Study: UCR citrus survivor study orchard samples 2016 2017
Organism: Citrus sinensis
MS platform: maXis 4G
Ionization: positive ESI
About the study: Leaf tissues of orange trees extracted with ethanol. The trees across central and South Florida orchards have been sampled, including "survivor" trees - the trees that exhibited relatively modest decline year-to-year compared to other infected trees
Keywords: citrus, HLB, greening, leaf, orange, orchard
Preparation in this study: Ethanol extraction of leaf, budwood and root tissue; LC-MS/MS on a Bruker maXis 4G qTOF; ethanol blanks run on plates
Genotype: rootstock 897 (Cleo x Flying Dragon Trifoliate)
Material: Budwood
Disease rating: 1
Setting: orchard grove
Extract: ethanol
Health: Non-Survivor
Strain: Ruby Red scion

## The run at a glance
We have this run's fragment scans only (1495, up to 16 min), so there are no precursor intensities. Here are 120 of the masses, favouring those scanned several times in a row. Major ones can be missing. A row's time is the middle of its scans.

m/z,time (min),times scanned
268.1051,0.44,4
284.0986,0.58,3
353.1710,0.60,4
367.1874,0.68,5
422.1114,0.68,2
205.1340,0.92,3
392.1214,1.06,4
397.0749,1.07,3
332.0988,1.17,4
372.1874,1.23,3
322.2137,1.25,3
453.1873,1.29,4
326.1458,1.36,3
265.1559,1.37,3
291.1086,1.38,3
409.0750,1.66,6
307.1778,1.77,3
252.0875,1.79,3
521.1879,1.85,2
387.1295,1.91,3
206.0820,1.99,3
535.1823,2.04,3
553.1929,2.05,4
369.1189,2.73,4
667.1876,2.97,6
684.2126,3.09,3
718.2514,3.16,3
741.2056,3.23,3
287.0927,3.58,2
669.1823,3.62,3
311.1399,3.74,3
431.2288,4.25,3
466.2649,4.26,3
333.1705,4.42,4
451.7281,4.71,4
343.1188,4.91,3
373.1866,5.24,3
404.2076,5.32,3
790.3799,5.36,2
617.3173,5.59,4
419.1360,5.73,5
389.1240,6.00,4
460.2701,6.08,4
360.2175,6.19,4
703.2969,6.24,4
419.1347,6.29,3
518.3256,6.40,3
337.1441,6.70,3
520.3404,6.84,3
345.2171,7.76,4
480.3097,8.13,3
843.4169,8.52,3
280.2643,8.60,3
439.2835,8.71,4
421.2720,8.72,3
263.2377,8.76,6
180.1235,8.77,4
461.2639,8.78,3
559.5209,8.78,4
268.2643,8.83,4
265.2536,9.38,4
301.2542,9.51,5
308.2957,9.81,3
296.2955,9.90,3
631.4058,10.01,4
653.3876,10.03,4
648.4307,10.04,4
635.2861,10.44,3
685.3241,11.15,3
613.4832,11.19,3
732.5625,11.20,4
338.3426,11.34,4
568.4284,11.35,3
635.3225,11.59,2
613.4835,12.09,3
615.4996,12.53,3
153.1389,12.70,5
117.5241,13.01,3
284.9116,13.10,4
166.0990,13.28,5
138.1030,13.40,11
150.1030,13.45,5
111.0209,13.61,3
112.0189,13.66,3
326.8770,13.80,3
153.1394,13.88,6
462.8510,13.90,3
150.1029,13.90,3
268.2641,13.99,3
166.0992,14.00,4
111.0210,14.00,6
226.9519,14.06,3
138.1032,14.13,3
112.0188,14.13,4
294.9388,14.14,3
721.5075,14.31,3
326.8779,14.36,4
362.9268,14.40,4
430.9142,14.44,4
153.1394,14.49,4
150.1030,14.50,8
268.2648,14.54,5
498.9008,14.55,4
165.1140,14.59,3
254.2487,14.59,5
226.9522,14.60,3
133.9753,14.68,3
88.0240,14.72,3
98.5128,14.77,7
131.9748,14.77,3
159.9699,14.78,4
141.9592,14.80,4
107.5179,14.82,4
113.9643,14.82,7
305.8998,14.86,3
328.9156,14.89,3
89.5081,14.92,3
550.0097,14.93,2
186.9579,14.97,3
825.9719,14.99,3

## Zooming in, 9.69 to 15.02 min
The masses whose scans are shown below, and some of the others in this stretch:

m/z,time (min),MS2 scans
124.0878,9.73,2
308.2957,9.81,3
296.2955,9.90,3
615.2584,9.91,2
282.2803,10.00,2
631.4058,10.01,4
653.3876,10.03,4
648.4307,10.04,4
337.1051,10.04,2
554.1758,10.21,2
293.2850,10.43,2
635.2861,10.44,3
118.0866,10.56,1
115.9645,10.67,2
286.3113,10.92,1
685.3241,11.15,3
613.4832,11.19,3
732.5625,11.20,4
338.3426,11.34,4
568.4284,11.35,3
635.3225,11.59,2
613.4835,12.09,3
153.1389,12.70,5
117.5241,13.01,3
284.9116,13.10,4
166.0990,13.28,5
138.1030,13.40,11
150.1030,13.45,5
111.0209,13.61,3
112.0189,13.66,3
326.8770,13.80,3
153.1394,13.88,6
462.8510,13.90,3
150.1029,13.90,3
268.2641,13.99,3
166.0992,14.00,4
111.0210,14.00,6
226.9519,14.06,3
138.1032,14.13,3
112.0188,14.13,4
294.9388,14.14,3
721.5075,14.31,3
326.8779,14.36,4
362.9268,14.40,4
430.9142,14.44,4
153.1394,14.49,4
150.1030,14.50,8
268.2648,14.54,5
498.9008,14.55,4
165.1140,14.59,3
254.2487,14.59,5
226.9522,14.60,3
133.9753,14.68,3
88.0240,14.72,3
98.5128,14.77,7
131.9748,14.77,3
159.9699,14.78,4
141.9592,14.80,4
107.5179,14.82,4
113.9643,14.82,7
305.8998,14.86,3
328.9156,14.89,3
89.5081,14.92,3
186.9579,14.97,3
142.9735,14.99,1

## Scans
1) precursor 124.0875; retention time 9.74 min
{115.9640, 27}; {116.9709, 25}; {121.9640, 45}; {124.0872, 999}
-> Tentative composition C6H10N3+.

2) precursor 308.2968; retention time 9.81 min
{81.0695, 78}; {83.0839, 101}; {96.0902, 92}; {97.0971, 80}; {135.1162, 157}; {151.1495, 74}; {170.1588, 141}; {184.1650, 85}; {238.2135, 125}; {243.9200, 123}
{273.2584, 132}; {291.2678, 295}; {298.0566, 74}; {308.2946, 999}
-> Tentative composition C20H38NO+. A better scan would help confirm this.

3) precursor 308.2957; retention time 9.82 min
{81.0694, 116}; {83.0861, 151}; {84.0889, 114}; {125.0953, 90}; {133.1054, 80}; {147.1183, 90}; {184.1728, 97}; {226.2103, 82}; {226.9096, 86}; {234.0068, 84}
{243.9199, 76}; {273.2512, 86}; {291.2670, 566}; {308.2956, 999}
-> Tentative composition C20H38NO+.

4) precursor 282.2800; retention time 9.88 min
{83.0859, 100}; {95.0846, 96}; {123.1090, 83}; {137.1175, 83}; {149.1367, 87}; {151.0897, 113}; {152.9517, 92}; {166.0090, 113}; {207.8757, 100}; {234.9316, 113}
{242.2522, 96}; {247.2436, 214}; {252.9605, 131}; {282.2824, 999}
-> Precursor loses H2O + NH3 to 247.2436. Fragments with one fitting formula: 83.0859 C6H11+.

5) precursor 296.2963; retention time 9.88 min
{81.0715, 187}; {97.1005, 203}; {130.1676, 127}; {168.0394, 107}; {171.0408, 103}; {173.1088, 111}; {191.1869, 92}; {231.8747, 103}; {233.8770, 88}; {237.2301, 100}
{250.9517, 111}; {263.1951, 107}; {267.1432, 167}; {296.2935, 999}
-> Not annotated.

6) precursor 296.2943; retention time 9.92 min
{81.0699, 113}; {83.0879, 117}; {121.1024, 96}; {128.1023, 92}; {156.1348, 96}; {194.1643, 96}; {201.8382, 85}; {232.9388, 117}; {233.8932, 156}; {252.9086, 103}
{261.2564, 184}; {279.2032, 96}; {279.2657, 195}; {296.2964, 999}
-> Tentative composition C19H38NO+. A better scan would help confirm this.

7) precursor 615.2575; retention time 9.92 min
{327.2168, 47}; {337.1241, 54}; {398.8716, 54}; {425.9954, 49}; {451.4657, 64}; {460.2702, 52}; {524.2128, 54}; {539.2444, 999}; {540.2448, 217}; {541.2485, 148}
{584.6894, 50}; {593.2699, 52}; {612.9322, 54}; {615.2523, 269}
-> Tentative composition C34H40NaO9+. A better scan would help confirm this.
Peak assignments:
- 337.1241: C24H17O2+
- 615.2523: C34H40NaO9+ precursor

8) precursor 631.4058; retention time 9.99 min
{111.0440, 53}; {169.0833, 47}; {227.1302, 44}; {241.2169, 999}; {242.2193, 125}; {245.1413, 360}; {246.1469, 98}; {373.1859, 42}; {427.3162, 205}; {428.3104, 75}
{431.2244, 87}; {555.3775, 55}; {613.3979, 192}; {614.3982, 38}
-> Tentative composition C33H59O11+. This ion alone may not settle the call.
Peak assignments:
- 111.0440: C6H7O2+
- 241.2169: C15H29O2+
- 555.3775: C27H55O11+ (C6H4 lost)
- 613.3979: C33H57O10+ (H2O lost)

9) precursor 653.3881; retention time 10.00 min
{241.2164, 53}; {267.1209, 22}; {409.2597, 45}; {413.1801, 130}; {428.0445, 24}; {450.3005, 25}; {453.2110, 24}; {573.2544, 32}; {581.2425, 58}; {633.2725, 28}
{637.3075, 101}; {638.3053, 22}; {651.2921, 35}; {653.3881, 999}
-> Ion formula C33H58NaO11+; adduct and structure open. A better scan would help confirm this.

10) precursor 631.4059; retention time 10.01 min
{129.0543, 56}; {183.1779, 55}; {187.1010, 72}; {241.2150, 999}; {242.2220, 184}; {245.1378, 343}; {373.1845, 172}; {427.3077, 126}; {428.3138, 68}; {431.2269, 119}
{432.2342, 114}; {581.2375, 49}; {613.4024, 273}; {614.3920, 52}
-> Tentative composition C33H59O11+. This ion alone may not settle the call.

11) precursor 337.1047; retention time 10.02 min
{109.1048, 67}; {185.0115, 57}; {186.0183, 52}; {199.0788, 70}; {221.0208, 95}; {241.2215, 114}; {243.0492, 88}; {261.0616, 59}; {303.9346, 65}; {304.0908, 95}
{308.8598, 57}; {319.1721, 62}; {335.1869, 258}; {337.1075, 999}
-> Tentative composition C18H18NaO5+. A better scan would help confirm this.

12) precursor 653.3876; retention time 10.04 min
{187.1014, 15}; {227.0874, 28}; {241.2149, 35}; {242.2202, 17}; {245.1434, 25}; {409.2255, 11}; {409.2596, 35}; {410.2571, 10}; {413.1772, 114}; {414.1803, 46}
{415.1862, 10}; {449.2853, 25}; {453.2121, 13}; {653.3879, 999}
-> Ion formula C33H58NaO11+; adduct and structure open. A better scan would help confirm this.

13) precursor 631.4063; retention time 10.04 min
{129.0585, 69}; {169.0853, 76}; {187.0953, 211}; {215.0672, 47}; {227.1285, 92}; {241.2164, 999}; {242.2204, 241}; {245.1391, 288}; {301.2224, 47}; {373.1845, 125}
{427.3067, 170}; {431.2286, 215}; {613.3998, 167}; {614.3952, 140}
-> Ion formula C33H59O11+; adduct and structure open. This ion alone may not settle the call.

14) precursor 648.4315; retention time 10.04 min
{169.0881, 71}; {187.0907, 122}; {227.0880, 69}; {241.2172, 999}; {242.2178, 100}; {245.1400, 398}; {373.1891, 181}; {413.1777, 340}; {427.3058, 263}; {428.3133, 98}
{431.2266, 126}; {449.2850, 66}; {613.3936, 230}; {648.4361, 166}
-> C33H62NO11+; most likely C33H58O11 as [M+NH4]+. No structure assigned. This ion alone may not settle the call.
Peak assignments:
- 241.2172: C15H29O2+
- 245.1400: C12H21O5+
- 427.3058: C24H43O6+
- 648.4361: C33H62NO11+ precursor

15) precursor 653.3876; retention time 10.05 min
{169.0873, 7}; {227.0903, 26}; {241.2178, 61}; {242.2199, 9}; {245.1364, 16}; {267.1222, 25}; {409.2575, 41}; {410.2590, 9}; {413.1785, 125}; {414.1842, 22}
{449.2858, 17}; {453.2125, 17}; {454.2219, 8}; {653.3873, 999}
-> Comes out with scan 14, and together they fit one molecule, C33H58O11, as [M+NH4]+ there and [M+Na]+ here. The ion is then C33H58NaO11+.
Peak assignments:
- 169.0873: C9H13O3+
- 227.0903: C9H16NaO5+
- 241.2178: C15H29O2+
- 245.1364: C10H22NaO5+
- 267.1222: C12H20NaO5+
- 409.2575: C21H38NaO6+
- 453.2125: C21H34NaO9+
- 653.3873: C33H58NaO11+ precursor

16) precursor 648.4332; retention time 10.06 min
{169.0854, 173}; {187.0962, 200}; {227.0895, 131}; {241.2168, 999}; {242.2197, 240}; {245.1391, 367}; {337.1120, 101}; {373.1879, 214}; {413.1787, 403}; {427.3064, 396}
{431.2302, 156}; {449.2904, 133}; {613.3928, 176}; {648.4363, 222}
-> C33H62NO11+; most likely C33H58O11 as [M+NH4]+. No structure assigned. This ion alone may not settle the call.
Peak assignments:
- 241.2168: C15H29O2+
- 245.1391: C12H21O5+
- 373.1879: C18H29O8+
- 427.3064: C24H43O6+
- 431.2302: C21H35O9+
- 648.4363: C33H62NO11+ precursor

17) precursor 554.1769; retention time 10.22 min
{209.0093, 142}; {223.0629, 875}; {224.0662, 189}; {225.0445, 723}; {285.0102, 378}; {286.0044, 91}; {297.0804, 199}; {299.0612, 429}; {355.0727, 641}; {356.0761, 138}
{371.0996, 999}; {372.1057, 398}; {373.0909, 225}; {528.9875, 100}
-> Likely siloxane background ion.

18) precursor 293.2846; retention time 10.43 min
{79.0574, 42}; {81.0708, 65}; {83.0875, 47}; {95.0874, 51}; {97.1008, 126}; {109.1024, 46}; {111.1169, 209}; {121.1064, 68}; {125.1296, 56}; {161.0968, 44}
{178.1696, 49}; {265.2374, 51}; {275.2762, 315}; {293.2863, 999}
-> Ion formula C20H37O+; adduct and structure open.

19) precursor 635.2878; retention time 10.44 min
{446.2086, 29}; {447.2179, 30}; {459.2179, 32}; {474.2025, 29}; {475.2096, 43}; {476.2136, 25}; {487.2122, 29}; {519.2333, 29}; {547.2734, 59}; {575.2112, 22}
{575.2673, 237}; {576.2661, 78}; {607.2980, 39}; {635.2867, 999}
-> C37H39N4O6+; most likely C37H38N4O6 as [M+H]+. No structure assigned. Class: Tetrapyrroles and derivatives.
Peak assignments:
- 446.2086: C26H28N3O4+ (C11H11NO2 lost)
- 447.2179: C28H31O5+ (C9H8N4O lost)
- 459.2179: C29H31O5+ (C8H8N4O lost)
- 476.2136: C34H26N3+
- 519.2333: C36H29N3O+•
- 547.2734: C34H35N4O3+ (C3H4O3 lost)
- 575.2673: C35H35N4O4+ (C2H4O2 lost)
- 576.2661: C36H36N2O5+•
- 635.2867: C37H39N4O6+ precursor

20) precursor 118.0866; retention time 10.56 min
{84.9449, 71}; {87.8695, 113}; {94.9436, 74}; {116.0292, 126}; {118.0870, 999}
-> Ion formula C5H12NO2+; adduct and structure open.

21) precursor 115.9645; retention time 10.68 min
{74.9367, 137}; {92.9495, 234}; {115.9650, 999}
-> Likely inorganic or metal-containing ion. A better scan would help confirm this.

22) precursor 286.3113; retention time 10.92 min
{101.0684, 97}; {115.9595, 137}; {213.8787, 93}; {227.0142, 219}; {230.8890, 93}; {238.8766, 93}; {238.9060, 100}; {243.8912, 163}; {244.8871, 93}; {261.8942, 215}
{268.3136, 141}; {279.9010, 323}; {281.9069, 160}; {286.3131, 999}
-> Tentative composition C18H40NO+. Some main peaks are unassigned, so the spectrum may be mixed.

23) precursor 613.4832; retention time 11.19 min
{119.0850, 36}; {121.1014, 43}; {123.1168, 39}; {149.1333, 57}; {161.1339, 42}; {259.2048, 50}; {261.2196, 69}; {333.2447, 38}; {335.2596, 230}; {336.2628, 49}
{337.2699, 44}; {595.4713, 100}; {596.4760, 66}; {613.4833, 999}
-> C39H65O5+; most likely C39H64O5 as [M+H]+. No structure assigned. Class: Glycerolipids.
Peak assignments:
- 121.1014: C9H13+
- 123.1168: C9H15+
- 149.1333: C11H17+
- 161.1339: C12H17+
- 333.2447: C21H33O3+
- 335.2596: C21H35O3+
- 613.4833: C39H65O5+ precursor

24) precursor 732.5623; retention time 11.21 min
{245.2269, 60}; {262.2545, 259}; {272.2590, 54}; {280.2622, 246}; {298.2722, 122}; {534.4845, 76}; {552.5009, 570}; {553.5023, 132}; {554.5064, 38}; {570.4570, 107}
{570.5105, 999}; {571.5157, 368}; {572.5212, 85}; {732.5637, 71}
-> C40H78NO10+; most likely C40H77NO10 as [M+H]+. No structure assigned. Class: Sphingolipids.
Peak assignments:
- 245.2269: C18H29+
- 262.2545: C18H32N+
- 272.2590: C16H34NO2+
- 552.5009: C34H66NO4+ (C6H12O6 lost)
- 570.5105: C34H68NO5+ (C6H10O5 lost)
- 732.5637: C40H78NO10+ precursor

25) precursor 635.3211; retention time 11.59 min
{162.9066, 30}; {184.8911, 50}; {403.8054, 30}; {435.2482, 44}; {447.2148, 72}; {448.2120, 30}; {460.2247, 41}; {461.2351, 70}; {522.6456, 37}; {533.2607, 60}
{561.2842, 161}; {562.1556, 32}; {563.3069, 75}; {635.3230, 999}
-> Tentative composition C35H48NaO9+.

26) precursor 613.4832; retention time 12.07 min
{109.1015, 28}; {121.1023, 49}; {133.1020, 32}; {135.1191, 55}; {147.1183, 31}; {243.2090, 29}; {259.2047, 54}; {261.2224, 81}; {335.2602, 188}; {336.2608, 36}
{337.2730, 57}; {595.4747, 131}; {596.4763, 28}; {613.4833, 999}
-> C39H65O5+; most likely C39H64O5 as [M+H]+. No structure assigned. Class: Glycerolipids.
Peak assignments:
- 109.1015: C8H13+
- 121.1023: C9H13+
- 133.1020: C10H13+
- 147.1183: C11H15+
- 261.2224: C18H29O+
- 335.2602: C21H35O3+
- 595.4747: C39H63O4+ (H2O lost)
- 613.4833: C39H65O5+ precursor

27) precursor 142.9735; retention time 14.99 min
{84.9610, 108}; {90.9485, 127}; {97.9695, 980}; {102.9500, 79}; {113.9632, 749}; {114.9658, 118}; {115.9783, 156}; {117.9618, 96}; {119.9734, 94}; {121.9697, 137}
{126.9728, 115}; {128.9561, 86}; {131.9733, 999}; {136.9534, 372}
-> Likely inorganic or metal-containing ion.

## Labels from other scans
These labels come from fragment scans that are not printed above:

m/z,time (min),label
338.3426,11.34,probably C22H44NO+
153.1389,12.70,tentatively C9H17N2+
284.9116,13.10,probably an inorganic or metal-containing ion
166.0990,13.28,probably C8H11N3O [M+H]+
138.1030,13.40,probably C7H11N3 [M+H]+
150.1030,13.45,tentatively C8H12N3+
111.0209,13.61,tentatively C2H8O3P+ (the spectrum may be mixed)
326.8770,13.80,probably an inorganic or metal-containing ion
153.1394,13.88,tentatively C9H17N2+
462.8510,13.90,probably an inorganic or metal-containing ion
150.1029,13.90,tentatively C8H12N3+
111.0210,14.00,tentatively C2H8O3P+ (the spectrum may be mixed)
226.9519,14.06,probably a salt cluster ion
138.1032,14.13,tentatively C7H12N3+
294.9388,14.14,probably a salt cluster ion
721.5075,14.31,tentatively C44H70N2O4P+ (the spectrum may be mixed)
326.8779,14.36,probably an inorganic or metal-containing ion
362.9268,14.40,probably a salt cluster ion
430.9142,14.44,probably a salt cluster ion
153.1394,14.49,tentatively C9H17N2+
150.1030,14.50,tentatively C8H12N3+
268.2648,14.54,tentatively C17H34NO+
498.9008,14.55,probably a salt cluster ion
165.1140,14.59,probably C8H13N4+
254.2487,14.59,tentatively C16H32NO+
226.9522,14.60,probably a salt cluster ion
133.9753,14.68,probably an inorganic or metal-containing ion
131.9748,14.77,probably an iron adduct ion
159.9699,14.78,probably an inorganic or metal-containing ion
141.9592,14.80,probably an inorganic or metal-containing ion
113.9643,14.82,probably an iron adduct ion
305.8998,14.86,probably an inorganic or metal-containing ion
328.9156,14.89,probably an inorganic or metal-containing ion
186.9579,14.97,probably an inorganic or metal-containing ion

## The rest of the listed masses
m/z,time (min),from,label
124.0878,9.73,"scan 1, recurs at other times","tentatively C6H10N3+ (perhaps background, or a peak's tail)"
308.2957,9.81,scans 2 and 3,tentatively C20H38NO+
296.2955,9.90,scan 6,tentatively C19H38NO+
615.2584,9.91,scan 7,tentatively C34H40NaO9+
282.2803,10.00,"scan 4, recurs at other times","unknown (perhaps background, or a peak's tail)"
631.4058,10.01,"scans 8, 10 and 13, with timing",probably [M+H]+ of the molecule that gives 648.4307 (C33H58O11)
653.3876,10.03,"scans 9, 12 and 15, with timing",probably [M+Na]+ of the molecule that gives 648.4307 (C33H58O11)
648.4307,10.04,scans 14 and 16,probably C33H58O11 [M+NH4]+
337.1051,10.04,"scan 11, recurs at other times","tentatively C18H18NaO5+ (perhaps background, or a peak's tail)"
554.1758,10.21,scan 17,probably a siloxane background ion
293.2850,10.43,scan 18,probably C20H37O+
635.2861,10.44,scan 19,probably C37H38N4O6 [M+H]+
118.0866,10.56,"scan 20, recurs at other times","probably C5H12NO2+ (perhaps background, or a peak's tail)"
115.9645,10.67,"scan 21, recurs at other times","probably an inorganic or metal-containing ion (perhaps background, or a peak's tail)"
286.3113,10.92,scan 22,tentatively C18H40NO+ (the spectrum may be mixed)
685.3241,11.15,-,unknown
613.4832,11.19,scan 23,probably C39H64O5 [M+H]+
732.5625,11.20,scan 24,probably C40H77NO10 [M+H]+
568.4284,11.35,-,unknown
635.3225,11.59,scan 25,tentatively C35H48NaO9+
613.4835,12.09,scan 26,probably C39H64O5 [M+H]+
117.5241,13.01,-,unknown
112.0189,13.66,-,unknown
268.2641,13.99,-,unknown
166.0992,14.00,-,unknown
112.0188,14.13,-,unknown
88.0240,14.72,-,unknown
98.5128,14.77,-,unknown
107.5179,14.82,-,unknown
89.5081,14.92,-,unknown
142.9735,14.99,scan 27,probably an inorganic or metal-containing ion

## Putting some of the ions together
- At 10.04 min, 3 masses probably come from one molecule, C33H58O11: 648.4307 [M+NH4]+, 631.4058 [M+H]+ and 653.3876 [M+Na]+.